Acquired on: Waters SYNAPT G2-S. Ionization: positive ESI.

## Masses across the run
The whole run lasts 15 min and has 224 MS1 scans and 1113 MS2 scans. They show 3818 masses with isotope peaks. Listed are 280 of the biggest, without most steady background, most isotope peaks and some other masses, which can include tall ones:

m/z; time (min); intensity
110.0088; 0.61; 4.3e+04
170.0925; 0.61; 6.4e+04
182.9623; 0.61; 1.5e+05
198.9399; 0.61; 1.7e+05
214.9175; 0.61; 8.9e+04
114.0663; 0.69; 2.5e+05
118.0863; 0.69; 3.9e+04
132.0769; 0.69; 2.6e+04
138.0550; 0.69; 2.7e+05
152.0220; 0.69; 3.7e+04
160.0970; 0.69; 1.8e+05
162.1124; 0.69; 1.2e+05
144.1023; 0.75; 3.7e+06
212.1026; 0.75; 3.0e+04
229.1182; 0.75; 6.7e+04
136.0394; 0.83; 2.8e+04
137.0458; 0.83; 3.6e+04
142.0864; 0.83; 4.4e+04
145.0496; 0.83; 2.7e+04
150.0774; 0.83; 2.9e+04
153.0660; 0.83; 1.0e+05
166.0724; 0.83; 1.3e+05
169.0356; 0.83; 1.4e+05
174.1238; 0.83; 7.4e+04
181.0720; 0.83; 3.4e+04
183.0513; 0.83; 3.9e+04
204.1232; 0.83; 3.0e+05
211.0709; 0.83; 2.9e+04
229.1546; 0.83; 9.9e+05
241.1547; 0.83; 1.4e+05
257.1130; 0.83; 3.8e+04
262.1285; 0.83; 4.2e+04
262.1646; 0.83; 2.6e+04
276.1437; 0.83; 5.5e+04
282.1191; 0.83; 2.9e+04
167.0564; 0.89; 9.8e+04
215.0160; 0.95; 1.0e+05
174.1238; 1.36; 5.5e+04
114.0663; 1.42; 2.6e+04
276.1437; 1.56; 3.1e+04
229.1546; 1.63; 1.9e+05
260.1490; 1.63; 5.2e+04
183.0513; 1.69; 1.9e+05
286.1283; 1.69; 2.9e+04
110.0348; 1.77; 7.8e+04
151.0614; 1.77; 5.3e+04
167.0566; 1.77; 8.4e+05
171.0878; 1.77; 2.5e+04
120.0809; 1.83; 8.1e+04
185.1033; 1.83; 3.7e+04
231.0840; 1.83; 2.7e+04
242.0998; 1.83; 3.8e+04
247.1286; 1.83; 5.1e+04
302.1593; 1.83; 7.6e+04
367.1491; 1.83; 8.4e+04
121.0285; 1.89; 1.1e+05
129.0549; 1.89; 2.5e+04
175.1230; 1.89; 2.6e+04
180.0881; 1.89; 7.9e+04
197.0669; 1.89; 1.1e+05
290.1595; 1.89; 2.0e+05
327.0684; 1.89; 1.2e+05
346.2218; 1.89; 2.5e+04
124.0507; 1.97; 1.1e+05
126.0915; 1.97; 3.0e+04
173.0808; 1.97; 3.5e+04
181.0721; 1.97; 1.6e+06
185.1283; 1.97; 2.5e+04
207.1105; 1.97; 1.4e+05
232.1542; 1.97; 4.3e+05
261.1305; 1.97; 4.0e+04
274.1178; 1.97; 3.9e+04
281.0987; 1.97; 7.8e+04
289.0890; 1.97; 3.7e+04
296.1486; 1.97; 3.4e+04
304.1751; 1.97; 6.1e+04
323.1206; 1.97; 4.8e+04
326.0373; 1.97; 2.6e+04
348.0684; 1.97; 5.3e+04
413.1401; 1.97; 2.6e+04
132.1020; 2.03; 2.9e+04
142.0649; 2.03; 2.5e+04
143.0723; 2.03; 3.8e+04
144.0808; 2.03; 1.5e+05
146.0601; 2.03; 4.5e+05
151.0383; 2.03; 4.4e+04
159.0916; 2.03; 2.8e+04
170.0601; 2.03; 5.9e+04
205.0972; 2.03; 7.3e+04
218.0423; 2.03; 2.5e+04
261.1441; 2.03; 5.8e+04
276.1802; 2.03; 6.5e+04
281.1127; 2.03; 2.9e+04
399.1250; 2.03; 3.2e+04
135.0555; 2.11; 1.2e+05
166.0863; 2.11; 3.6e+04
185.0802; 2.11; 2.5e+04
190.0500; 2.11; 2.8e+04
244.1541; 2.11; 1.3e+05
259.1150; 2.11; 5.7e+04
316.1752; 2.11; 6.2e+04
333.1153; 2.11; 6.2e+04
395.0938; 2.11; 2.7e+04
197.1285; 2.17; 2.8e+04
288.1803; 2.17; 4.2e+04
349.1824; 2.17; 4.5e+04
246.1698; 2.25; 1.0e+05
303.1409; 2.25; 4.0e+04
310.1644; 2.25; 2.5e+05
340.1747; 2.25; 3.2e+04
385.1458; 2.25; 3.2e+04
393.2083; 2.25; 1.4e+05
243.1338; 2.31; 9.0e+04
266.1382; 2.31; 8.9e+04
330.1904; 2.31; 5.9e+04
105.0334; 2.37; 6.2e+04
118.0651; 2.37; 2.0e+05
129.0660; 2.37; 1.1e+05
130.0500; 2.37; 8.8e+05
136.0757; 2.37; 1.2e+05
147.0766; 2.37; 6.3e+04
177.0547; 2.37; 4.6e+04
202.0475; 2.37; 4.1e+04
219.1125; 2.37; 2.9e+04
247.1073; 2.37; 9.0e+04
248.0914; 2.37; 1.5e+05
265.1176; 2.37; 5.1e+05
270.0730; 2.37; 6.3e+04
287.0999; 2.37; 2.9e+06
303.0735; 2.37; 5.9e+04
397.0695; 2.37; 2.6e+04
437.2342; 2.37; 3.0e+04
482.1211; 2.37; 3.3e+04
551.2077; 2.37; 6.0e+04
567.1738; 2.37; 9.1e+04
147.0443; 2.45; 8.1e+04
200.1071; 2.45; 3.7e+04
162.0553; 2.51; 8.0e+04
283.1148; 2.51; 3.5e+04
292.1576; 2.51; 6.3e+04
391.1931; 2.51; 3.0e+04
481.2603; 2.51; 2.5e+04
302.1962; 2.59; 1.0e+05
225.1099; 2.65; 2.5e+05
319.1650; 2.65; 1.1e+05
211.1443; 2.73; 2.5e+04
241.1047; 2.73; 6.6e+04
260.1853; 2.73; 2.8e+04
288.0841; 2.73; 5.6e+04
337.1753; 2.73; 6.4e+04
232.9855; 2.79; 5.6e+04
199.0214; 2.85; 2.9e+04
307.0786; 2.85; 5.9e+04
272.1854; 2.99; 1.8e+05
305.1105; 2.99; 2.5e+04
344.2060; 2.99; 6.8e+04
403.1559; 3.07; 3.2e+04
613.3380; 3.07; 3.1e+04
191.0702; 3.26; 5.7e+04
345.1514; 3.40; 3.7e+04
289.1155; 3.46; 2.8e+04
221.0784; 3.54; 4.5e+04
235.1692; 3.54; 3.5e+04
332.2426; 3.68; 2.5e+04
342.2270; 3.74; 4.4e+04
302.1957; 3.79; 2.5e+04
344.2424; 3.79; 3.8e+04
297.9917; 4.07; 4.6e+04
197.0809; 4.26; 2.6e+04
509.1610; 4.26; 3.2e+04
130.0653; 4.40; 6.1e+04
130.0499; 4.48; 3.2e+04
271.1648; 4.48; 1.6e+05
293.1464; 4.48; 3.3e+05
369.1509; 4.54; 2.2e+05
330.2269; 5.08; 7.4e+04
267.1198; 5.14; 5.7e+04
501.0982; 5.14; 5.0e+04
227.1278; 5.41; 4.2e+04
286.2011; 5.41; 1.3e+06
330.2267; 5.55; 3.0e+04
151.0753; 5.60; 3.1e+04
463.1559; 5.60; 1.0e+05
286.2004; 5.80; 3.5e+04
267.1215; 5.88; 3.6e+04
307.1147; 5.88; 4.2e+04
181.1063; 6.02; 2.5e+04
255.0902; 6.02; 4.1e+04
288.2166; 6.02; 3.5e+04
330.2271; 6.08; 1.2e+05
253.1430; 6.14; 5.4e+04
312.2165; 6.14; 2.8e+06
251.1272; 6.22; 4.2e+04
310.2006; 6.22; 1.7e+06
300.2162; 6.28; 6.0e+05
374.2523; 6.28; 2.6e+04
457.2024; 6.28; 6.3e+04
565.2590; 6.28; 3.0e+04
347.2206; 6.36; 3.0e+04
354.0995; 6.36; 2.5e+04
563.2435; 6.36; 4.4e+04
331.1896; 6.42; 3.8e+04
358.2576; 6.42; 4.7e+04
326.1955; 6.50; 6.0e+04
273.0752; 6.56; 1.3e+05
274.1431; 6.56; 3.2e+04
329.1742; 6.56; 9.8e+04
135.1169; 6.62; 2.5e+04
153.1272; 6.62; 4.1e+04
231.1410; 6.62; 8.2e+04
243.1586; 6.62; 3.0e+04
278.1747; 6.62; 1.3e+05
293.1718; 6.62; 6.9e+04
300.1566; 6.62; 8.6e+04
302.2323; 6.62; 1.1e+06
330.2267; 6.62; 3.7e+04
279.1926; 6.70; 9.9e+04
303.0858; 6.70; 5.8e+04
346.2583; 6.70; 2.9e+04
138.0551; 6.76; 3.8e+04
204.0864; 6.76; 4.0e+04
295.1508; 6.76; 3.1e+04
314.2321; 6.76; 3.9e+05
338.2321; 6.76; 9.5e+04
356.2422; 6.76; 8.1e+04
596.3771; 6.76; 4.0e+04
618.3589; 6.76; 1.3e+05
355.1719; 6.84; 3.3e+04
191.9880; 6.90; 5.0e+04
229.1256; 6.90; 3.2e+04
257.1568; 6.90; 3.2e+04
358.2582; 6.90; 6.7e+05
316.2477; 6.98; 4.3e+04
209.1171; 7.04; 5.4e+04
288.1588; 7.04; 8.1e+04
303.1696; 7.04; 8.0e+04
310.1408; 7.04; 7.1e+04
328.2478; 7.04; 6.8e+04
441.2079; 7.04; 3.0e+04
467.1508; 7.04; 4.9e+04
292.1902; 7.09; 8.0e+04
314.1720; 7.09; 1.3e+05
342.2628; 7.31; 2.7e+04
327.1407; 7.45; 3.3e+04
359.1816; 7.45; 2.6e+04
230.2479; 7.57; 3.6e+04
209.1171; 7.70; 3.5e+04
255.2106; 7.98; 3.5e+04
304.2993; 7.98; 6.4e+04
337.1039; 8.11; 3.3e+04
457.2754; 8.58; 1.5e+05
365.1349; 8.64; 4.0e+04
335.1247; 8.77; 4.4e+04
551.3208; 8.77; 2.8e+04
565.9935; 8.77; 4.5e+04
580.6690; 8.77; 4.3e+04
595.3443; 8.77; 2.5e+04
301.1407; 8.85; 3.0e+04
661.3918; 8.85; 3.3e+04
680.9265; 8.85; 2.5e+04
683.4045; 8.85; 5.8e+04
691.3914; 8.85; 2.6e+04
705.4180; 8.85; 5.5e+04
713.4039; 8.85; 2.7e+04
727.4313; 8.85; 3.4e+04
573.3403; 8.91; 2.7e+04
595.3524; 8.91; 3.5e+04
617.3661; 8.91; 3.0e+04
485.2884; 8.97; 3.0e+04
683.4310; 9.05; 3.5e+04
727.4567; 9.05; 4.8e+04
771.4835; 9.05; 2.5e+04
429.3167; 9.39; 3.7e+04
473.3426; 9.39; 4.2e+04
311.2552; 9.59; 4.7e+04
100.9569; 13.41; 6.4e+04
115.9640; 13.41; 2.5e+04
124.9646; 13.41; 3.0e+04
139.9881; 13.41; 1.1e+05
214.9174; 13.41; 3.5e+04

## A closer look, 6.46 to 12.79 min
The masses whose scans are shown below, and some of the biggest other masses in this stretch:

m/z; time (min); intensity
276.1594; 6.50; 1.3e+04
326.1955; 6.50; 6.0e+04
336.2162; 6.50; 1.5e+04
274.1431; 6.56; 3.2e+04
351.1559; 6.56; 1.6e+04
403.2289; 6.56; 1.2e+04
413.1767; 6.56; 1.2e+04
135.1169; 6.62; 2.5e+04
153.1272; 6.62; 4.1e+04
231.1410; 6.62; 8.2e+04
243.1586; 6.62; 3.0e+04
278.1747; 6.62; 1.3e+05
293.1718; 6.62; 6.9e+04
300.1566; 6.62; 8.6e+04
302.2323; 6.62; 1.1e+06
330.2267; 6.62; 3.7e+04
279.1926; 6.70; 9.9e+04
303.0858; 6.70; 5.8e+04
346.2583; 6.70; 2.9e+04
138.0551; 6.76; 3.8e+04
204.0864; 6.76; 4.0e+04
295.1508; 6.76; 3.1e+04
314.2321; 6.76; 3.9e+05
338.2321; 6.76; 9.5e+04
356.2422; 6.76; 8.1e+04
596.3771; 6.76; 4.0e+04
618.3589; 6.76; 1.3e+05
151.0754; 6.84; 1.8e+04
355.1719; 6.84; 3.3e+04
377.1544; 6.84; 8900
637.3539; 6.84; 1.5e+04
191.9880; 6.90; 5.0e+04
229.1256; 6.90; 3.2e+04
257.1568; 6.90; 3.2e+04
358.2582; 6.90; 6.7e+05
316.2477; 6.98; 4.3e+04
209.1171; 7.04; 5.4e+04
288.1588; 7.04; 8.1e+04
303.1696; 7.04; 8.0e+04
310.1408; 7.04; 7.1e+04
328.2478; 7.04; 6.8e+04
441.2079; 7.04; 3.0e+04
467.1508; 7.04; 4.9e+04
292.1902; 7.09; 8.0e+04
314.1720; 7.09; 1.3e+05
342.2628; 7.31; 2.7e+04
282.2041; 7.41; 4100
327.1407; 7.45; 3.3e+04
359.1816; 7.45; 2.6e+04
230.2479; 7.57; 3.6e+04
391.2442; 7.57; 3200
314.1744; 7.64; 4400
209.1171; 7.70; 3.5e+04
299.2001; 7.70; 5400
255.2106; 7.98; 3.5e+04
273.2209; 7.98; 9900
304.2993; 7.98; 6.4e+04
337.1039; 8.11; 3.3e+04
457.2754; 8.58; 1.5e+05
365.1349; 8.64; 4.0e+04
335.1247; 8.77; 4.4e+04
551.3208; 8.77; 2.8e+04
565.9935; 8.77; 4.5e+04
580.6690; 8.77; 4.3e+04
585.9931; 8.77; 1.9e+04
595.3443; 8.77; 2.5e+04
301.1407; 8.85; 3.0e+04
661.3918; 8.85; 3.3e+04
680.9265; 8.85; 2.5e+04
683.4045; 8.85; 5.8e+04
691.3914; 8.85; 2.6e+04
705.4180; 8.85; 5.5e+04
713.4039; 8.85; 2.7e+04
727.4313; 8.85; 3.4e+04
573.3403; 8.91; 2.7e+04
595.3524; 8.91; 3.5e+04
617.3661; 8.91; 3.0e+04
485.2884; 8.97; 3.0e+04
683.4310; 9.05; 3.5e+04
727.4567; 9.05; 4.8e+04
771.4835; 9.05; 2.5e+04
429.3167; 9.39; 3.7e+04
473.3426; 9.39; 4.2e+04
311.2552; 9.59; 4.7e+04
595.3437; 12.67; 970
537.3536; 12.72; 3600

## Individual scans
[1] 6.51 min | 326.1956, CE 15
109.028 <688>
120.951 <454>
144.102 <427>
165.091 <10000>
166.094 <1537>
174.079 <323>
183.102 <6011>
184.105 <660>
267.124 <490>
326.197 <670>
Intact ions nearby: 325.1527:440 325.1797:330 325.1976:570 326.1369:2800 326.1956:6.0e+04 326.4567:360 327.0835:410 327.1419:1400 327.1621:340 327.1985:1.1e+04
Best ion formula, uncertain: C17H28NO5+. (p = 0.88).
Annotated peaks: 326.197 C17H28NO5+ precursor | 267.124 C14H19O5+ (loss of C3H9N) | 183.102 C10H15O3+ (loss of C7H13NO2) | 165.091 C10H13O2+ (loss of C7H15NO3) | 144.102 C7H14NO2+ (loss of C10H14O3) | 109.028 C6H5O2+

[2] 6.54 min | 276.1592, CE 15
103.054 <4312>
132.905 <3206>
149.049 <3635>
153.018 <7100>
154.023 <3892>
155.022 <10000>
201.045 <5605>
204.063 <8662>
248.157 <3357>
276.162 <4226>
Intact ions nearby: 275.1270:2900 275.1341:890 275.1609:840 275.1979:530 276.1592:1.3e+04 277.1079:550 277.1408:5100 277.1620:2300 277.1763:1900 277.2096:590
Best ion formula, uncertain: C16H22NO3+. Much of the strong signal is not assigned to this ion.

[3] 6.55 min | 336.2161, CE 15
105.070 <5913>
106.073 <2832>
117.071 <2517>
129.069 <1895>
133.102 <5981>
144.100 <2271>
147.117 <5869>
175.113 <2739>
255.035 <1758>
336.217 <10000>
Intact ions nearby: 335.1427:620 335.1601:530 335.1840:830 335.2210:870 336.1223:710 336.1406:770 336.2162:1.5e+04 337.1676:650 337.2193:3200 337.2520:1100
Best ion formula, uncertain: C19H30NO4+.

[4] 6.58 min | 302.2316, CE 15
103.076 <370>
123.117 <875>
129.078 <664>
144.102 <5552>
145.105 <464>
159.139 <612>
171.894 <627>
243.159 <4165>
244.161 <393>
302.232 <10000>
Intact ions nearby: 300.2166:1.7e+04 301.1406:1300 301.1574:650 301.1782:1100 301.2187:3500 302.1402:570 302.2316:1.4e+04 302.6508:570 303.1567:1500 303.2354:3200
Probably CAR 9:0, C16H31NO4, as [M+H]+. (p = 0.80).
Annotated peaks: 302.232 C16H32NO4+ precursor | 243.159 C13H23O4+ (loss of C3H9N) | 159.139 C9H19O2+ (loss of C7H13NO2) | 144.102 C7H14NO2+ (loss of C9H18O2) | 123.117 C9H15+ (loss of C7H17NO4) | 103.076 C5H11O2+ (loss of C11H21NO2)

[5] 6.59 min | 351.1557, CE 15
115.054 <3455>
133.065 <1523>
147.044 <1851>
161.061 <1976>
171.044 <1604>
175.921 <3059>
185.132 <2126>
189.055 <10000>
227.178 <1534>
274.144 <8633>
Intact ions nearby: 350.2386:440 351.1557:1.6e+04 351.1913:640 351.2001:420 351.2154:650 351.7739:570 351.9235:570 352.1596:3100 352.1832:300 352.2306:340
Best ion formula, uncertain: C20H24NaO4+. This ion alone may not settle the call. (p = 0.83).
Annotated peaks: 189.055 C11H9O3+ (loss of C9H15NaO) | 171.044 C11H7O2+ (loss of C9H17NaO2) | 161.061 C10H9O2+ (loss of C10H15NaO2) | 147.044 C9H7O2+ | 133.065 C9H9O+ | 115.054 C9H7+

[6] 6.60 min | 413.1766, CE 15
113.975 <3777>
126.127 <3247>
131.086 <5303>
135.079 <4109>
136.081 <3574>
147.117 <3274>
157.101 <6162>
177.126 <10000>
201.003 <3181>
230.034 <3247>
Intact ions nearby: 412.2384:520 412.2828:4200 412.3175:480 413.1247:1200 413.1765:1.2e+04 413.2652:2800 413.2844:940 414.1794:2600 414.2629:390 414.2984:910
Ion C17H26FN6O3S+; neutral C17H25FN6O3S, RDBE 8; structure open.
Annotated peaks: 230.034 C6H8N5O3S+ (loss of C11H18FN) | 201.003 C8H6FO3S+ | 157.101 C12H13+ | 126.127 C8H16N+

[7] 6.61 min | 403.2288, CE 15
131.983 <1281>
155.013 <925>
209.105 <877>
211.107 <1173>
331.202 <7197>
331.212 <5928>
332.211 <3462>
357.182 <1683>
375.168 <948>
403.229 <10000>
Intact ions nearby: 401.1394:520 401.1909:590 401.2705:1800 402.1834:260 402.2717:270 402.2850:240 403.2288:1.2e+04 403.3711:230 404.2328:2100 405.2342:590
Best ion formula, uncertain: C18H36NaO8+. A better scan would help confirm this.

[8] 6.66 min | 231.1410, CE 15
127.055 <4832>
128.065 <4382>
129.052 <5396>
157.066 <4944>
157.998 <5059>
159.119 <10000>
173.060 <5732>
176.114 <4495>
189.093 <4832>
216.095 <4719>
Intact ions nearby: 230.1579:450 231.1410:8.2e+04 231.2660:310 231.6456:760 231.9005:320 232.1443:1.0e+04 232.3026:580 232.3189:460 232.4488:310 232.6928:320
Precursor loses C3H6 to 189.093.

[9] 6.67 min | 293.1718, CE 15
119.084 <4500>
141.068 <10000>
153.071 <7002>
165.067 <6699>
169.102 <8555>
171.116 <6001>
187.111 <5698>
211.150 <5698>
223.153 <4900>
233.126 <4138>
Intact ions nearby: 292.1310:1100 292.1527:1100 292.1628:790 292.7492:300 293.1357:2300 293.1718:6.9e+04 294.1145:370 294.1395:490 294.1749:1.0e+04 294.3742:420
No confident match or formula.

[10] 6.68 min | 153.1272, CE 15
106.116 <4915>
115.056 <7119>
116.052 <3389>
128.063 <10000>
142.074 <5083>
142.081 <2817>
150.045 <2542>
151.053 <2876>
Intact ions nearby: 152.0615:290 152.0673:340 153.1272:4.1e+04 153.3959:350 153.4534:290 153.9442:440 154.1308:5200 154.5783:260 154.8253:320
Best ion formula, uncertain: C10H17O+. Much of the strong signal is not assigned to this ion.

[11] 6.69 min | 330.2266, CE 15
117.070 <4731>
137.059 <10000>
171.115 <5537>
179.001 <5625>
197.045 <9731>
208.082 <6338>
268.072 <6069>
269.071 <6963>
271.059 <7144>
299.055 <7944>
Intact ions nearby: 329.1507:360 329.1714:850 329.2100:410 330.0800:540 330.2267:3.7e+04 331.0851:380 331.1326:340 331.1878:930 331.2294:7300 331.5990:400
Best ion formula, uncertain: C17H32NO5+. This ion alone may not settle the call. Much of the strong signal is not assigned to this ion.

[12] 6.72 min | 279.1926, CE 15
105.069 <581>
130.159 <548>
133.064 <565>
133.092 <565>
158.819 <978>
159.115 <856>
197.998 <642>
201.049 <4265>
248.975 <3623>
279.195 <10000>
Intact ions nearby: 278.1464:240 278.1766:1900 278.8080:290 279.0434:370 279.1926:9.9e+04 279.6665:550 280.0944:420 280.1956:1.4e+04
Best ion formula, uncertain: C17H27O3+. This spectrum alone may not be enough to confirm it.

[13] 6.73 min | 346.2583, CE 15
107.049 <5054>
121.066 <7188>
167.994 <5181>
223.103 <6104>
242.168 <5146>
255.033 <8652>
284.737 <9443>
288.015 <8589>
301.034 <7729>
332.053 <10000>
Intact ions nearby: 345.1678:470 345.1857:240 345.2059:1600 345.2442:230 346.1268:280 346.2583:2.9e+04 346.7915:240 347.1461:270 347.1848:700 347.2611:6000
Best ion formula, uncertain: C18H36NO5+. This ion alone may not settle the call. Much of the strong signal is not assigned to this ion.

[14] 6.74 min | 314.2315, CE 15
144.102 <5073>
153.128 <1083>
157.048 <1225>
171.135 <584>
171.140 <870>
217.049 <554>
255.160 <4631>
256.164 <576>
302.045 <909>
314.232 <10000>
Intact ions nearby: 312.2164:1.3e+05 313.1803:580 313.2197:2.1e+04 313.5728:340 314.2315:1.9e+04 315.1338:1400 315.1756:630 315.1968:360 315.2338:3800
Best ion formula, uncertain: C17H32NO4+. (p = 0.81). Likely class: Fatty Acyls. A better scan would help confirm this.
Annotated peaks: 314.232 C17H32NO4+ precursor | 255.160 C14H23O4+ (loss of C3H9N) | 153.128 C10H17O+ (loss of C7H15NO3) | 144.102 C7H14NO2+ (loss of C10H18O2)

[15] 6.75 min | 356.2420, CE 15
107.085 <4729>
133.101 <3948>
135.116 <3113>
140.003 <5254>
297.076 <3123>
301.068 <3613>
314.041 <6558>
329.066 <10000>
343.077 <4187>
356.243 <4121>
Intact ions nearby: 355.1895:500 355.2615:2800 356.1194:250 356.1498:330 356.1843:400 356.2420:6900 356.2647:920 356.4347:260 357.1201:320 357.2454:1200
Best ion formula, uncertain: C19H34NO5+. This ion alone may not settle the call. Much of the strong signal is not assigned to this ion.

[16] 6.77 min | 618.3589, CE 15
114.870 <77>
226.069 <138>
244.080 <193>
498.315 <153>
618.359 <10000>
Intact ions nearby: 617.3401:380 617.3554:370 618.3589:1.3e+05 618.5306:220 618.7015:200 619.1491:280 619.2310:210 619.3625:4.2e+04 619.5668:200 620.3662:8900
Tentatively CC(=O)NC1C(OC2CCC3(C)C(C2)CC(O)C2C3CCC3(C)C(C(C)CCC(=O)O)CCC23)OC(CO)C(O)C1O or a related isomer (C32H53NO9, [M+Na]+). (p = 0.51). Likely class: Steroids and steroid derivatives.
Annotated peaks: 618.359 C32H53NNaO9+ precursor | 226.069 C8H13NNaO5+
Chance of each structure for C32H53NO9 [M+Na]+: 0.12 CC(=O)NC1C(OC2CCC3(C)C(C2)CC(O)C2C3CCC3(C)C(C(C)CCC(=O)O)CCC23)OC(CO)C(O)C1O | 0.11 CC(=O)NC1C(OC2CC3C4CCC(C(C)CCC(=O)O)C4(C)CCC3C3(C)CCC(O)CC23)OC(CO)C(O)C1O | 0.09 CC(=O)NC1C(OC2CCC3(C)C(CCC4C3CC(O)C3(C)C(C(C)CCC(=O)O)CCC43)C2)OC(CO)C(O)C1O | 0.06 CC(=O)NC1C(OC2CC3CC(O)CCC3(C)C3CCC4(C)C(C(C)CCC(=O)O)CCC4C23)OC(CO)C(O)C1O | 0.05 CC(=O)NC1C(OC2CCC3(C)C(C2)C(O)CC2C4CCC(C(C)CCC(=O)O)C4(C)CCC23)OC(CO)C(O)C1O | 0.57 something else

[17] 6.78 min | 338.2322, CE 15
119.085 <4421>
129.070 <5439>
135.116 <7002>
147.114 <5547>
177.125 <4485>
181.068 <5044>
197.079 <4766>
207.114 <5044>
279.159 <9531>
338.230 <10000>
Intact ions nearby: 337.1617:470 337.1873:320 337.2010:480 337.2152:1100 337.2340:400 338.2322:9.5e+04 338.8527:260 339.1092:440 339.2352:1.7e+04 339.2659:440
Best ion formula, uncertain: C19H32NO4+. A better scan would help confirm this. Much of the strong signal is not assigned to this ion.

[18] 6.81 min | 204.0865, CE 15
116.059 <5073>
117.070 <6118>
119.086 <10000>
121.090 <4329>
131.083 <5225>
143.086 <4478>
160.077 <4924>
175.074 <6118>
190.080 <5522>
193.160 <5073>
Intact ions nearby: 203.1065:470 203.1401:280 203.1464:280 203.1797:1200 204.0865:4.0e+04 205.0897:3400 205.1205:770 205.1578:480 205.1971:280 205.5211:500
Best ion formula, uncertain: C8H14NO5+. A better scan would help confirm this. Much of the strong signal is not assigned to this ion.

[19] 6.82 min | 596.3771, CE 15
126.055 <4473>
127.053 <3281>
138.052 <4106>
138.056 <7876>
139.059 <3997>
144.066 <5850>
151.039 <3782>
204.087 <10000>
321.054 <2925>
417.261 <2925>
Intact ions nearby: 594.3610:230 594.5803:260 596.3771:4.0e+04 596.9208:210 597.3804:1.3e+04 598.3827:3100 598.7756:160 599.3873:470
Elutes with scan 16, and together they fit one molecule, C32H53NO9, as [M+Na]+ there and [M+H]+ here. From this scan alone: Tentatively CC(=O)NC1C(OC2CC3C4CCC(C(C)CCC(=O)O)C4(C)CCC3C3(C)CCC(O)CC23)OC(CO)C(O)C1O or a related isomer (C32H53NO9, [M+H]+). (p = 0.52). Likely class: Steroids and steroid derivatives. A better scan would help confirm this.
Annotated peaks: 417.261 C25H37O5+ (loss of C7H17NO4) | 204.087 C8H14NO5+ | 151.039 C8H7O3+ | 144.066 C6H10NO3+ | 139.059 C4H11O5+ | 138.056 C7H8NO2+ | 126.055 C6H8NO2+
Chance of each structure for C32H53NO9 [M+H]+: 0.10 CC(=O)NC1C(OC2CC3C4CCC(C(C)CCC(=O)O)C4(C)CCC3C3(C)CCC(O)CC23)OC(CO)C(O)C1O | 0.07 CC(=O)NC1C(OC2CCC3(C)C(C2)CC(O)C2C3CCC3(C)C(C(C)CCC(=O)O)CCC23)OC(CO)C(O)C1O | 0.05 CC(=O)NC1C(OC2CC3CC(O)CCC3(C)C3CCC4(C)C(C(C)CCC(=O)O)CCC4C23)OC(CO)C(O)C1O | 0.05 CC(=O)NC1C(OC2CCC3(C)C(CCC4C3CC(O)C3(C)C(C(C)CCC(=O)O)CCC43)C2)OC(CO)C(O)C1O | 0.03 CC(=O)NC1C(OC2CCC3(C)C(C2)C(O)CC2C4CCC(C(C)CCC(=O)O)C4(C)CCC23)OC(CO)C(O)C1O | 0.70 something else

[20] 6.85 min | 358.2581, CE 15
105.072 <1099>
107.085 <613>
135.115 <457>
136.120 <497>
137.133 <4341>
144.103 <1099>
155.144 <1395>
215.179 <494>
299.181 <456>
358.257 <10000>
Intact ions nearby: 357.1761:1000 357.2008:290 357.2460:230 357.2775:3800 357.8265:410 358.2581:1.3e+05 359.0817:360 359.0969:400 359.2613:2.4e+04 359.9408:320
Ion C19H36NO5+, likely [M+H]+ of C19H35NO5; structure open. A better scan would help confirm this. (p = 0.81).
Annotated peaks: 358.257 C19H36NO5+ precursor | 215.179 C16H23+ | 155.144 C10H19O+ | 144.103 C7H14NO2+ | 137.133 C10H17+ | 107.085 C8H11+

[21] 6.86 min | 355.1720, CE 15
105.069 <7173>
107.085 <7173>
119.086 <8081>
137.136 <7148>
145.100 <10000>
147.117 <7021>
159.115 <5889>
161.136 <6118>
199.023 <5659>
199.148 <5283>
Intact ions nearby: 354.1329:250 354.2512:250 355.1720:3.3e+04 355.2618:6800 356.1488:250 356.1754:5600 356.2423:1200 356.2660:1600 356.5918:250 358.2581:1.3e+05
Ion C16H28NaO7+, likely [M+Na]+ of C16H28O7; structure open. A better scan would help confirm this. (p = 0.80).
Annotated peaks: 199.148 C15H19+ | 199.023 C6H8NaO6+ (loss of C10H20O) | 147.117 C11H15+ | 119.086 C9H11+ | 107.085 C8H11+ | 105.069 C8H9+
Chance of each structure for C16H28O7 [M+Na]+: 0.23 CC1CCC(C(C)C)C(OC2OC(C(=O)O)C(O)C(O)C2O)C1 | 0.77 something else

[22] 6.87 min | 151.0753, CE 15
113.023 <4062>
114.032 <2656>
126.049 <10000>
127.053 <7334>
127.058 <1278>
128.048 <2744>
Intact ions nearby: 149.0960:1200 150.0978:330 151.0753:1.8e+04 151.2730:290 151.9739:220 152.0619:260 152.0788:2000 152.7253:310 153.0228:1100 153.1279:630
Best ion formula, uncertain: C9H11O2+. Much of the strong signal is not assigned to this ion.

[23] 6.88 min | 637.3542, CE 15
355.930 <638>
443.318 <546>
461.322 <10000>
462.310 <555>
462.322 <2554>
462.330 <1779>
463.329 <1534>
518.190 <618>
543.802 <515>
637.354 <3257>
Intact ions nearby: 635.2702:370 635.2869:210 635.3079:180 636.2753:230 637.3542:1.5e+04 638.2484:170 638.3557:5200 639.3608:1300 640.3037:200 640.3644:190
Best ion formula, uncertain: C32H54NaO11+. A better scan would help confirm this. (p = 0.79).
Annotated peaks: 637.354 C32H54NaO11+ precursor | 463.329 C24H47O8+ (loss of C8H7NaO3) | 461.322 C26H46NaO5+ (loss of C6H8O6) | 443.318 C28H43O4+

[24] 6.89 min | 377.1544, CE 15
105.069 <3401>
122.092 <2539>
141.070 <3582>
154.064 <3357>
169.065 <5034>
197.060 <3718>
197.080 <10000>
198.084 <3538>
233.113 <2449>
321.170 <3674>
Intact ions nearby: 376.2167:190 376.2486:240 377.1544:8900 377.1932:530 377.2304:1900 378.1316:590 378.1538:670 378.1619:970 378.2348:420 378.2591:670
Elutes with scan 21, and the two masses fit one molecule, C16H28O7, as [M+Na]+ there and [M+2Na-H]+ here. Going by this scan only: By mass alone: 141.070 C11H9+.

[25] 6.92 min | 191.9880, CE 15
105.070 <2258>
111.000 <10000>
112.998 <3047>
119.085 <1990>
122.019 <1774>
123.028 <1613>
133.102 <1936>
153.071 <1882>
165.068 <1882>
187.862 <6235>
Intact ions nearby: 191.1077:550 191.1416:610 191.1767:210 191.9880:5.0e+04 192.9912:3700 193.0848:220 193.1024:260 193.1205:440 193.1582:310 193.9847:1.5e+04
No confident match or formula.

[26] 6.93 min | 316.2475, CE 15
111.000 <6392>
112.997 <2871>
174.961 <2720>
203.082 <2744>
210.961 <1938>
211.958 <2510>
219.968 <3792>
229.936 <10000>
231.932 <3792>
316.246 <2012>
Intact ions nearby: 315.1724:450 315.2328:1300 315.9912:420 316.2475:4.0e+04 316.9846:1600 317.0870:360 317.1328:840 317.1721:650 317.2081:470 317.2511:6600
Best ion formula, uncertain: C17H34NO4+. Much of the strong signal is not assigned to this ion.

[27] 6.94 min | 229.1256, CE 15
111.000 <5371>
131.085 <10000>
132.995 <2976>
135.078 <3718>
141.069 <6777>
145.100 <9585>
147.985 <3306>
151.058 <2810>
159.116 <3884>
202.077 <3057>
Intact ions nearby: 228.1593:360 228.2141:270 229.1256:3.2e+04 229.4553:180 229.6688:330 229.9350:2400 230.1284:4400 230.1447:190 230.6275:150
No annotation.

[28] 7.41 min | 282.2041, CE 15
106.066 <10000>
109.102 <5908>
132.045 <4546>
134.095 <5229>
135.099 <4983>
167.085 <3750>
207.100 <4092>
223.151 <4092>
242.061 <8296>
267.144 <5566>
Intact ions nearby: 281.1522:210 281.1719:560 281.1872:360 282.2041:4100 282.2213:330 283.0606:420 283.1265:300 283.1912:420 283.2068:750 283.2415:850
Unassigned.

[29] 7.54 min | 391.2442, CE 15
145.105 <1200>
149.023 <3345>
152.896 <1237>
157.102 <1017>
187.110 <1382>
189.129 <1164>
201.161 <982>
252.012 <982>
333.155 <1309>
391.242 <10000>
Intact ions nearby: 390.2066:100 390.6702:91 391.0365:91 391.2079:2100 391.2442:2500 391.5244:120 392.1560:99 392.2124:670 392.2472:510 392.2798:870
By mass alone: 157.102 C12H13+. The spectrum may be mixed.

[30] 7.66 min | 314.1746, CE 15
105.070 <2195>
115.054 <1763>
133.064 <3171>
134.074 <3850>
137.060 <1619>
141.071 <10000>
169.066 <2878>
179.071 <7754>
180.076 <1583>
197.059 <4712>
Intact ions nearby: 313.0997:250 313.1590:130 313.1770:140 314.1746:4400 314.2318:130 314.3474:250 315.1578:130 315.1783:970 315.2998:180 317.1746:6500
Best ion formula, uncertain: C19H24NO3+. (p = 0.87).
Annotated peaks: 197.059 C13H9O2+ (loss of C6H15NO) | 179.071 C10H11O3+ (loss of C9H13N) | 169.066 C12H9O+ (loss of C7H15NO2) | 137.060 C8H9O2+ (loss of C11H15NO) | 133.064 C9H9O+ (loss of C10H15NO2) | 115.054 C9H7+ (loss of C10H17NO3) | 105.070 C8H9+

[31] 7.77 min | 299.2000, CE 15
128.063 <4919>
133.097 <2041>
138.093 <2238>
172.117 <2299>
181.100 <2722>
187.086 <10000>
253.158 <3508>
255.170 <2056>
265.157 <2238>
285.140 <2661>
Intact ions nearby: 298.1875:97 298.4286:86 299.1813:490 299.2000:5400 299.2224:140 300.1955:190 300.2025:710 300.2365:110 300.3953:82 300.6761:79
Precursor loses C2H6O to 253.158.

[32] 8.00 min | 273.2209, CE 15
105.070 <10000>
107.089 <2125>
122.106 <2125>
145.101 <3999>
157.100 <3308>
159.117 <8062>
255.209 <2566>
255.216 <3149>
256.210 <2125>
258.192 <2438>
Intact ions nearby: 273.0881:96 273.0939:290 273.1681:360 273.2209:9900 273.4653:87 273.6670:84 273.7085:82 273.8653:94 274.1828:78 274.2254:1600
Composition C19H29O+; not identified further. (p = 0.98).
Annotated peaks: 255.209 C19H27+ (loss of H2O) | 159.117 C12H15+ (loss of C7H14O) | 157.100 C12H13+ (loss of C7H16O) | 145.101 C11H13+ (loss of C8H16O) | 105.070 C8H9+ (loss of C11H20O)

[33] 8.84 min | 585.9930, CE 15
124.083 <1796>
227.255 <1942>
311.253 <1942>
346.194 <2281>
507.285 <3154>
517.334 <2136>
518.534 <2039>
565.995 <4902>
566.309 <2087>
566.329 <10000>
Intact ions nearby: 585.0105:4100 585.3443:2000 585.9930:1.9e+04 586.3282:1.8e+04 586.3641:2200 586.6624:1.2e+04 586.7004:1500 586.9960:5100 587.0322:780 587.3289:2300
Reads as multiply charged ion. This ion alone may not settle the call. (p = 0.90) The spectrum may be mixed.

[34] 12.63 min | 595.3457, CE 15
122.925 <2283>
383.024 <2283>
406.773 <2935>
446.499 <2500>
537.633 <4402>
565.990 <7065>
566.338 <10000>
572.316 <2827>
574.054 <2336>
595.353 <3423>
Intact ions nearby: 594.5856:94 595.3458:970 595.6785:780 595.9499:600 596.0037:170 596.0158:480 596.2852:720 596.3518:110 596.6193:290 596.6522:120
Unassigned. The spectrum may be mixed.

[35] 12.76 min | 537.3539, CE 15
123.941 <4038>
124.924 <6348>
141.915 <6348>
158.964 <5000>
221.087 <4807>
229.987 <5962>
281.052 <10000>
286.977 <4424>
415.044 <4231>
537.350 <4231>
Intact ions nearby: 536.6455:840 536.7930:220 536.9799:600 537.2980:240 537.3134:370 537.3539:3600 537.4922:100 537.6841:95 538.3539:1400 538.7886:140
Best ion formula, uncertain: C29H54KO6+. This ion alone may not settle the call. Much of the strong signal is not assigned to this ion.

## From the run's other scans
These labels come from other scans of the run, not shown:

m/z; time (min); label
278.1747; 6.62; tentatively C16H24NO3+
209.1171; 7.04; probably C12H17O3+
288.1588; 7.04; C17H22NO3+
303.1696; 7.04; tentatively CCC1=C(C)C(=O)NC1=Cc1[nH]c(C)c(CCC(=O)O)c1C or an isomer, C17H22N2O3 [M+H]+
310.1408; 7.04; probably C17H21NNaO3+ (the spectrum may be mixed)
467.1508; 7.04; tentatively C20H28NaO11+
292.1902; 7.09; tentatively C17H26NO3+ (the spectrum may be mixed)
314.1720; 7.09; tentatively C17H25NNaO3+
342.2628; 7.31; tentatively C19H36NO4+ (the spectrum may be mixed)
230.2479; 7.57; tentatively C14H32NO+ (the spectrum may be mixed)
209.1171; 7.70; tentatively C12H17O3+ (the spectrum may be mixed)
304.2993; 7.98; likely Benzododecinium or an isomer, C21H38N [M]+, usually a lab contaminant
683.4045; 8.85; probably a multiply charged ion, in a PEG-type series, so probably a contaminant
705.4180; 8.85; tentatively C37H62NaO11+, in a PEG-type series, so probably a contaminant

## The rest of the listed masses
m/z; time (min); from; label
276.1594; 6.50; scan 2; tentatively C16H22NO3+ (the spectrum may be mixed)
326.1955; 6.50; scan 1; tentatively C17H28NO5+
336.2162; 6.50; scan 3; tentatively C19H30NO4+
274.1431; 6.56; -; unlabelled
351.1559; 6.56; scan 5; tentatively C20H24NaO4+
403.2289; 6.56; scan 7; tentatively C18H36NaO8+
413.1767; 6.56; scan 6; C17H26FN6O3S+
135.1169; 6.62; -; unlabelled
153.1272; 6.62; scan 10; tentatively C10H17O+ (the spectrum may be mixed)
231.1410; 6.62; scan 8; unlabelled
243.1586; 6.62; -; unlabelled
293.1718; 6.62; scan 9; unlabelled
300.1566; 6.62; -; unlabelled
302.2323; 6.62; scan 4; likely CAR 9:0, C16H31NO4 [M+H]+
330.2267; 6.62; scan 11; tentatively C17H32NO5+ (the spectrum may be mixed)
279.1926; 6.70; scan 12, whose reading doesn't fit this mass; unlabelled
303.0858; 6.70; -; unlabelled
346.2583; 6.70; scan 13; tentatively C18H36NO5+ (the spectrum may be mixed)
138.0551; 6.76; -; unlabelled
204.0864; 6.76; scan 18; tentatively C8H14NO5+ (the spectrum may be mixed)
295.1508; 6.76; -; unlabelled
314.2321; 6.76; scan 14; tentatively C17H32NO4+
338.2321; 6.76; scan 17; tentatively C19H32NO4+ (the spectrum may be mixed)
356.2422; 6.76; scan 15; tentatively C19H34NO5+ (the spectrum may be mixed)
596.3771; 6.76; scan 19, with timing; tentatively CC(=O)NC1C(OC2CC3C4CCC(C(C)CCC(=O)O)C4(C)CCC3C3(C)CCC(O)CC23)OC(CO)C(O)C1O or an isomer, C32H53NO9 [M+H]+, though it may just be [M+H]+ of the molecule that gives 618.3589 (C32H53NO9)
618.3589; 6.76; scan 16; tentatively CC(=O)NC1C(OC2CCC3(C)C(C2)CC(O)C2C3CCC3(C)C(C(C)CCC(=O)O)CCC23)OC(CO)C(O)C1O or an isomer, C32H53NO9 [M+Na]+
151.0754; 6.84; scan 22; tentatively C9H11O2+ (the spectrum may be mixed)
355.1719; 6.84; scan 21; probably C16H28O7 [M+Na]+
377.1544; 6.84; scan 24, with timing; probably [M+2Na-H]+ of the molecule that gives 355.1719 (C16H28O7)
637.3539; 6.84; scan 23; tentatively C32H54NaO11+
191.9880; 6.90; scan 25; unlabelled
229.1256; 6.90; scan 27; unlabelled
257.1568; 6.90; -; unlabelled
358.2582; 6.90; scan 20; probably C19H35NO5 [M+H]+
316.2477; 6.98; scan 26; tentatively C17H34NO4+ (the spectrum may be mixed)
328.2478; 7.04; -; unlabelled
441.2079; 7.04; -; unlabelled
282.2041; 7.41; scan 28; unlabelled
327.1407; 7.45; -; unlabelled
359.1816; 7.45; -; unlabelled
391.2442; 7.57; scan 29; unlabelled
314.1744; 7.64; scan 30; tentatively C19H24NO3+
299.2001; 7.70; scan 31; unlabelled
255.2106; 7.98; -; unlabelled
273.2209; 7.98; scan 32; C19H29O+
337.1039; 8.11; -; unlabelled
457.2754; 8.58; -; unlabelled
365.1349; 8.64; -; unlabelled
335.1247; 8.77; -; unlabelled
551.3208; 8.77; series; likely a PEG-type polymer or detergent, in a series with steps of C2H4O
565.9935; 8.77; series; likely a PEG-type polymer or detergent, in a series with steps of C2H4O
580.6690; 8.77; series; likely a PEG-type polymer or detergent, in a series with steps of C2H4O
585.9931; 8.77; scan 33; probably a multiply charged ion, in a PEG-type series, so probably a contaminant
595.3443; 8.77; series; likely a PEG-type polymer or detergent, in a series with steps of C2H4O
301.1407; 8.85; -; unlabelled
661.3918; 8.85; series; likely a PEG-type polymer or detergent, in a series with steps of C2H4O
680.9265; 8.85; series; likely a PEG-type polymer or detergent, in a series with steps of C2H4O
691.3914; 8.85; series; likely a PEG-type polymer or detergent, in a series with steps of C2H4O
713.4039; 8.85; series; likely a PEG-type polymer or detergent, in a series with steps of C2H4O
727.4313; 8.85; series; likely a PEG-type polymer or detergent, in a series with steps of C2H4O
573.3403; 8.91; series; likely a PEG-type polymer or detergent, in a series with steps of C2H4O
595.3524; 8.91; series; likely a PEG-type polymer or detergent, in a series with steps of C2H4O
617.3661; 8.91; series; likely a PEG-type polymer or detergent, in a series with steps of C2H4O
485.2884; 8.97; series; likely a PEG-type polymer or detergent, in a series with steps of C2H4O
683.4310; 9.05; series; likely a PEG-type polymer or detergent, in a series with steps of C2H4O
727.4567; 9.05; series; likely a PEG-type polymer or detergent, in a series with steps of C2H4O
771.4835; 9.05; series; likely a PEG-type polymer or detergent, in a series with steps of C2H4O
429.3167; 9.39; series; likely a PEG-type polymer or detergent, in a series with steps of C2H4O
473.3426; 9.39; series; likely a PEG-type polymer or detergent, in a series with steps of C2H4O
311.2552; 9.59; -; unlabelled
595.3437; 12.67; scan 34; unlabelled
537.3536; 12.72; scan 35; tentatively C29H54KO6+ (the spectrum may be mixed)

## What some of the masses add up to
- At 6.84 min, 2 masses probably come from one molecule, C16H28O7: 355.1719 [M+Na]+ and 377.1544 [M+2Na-H]+.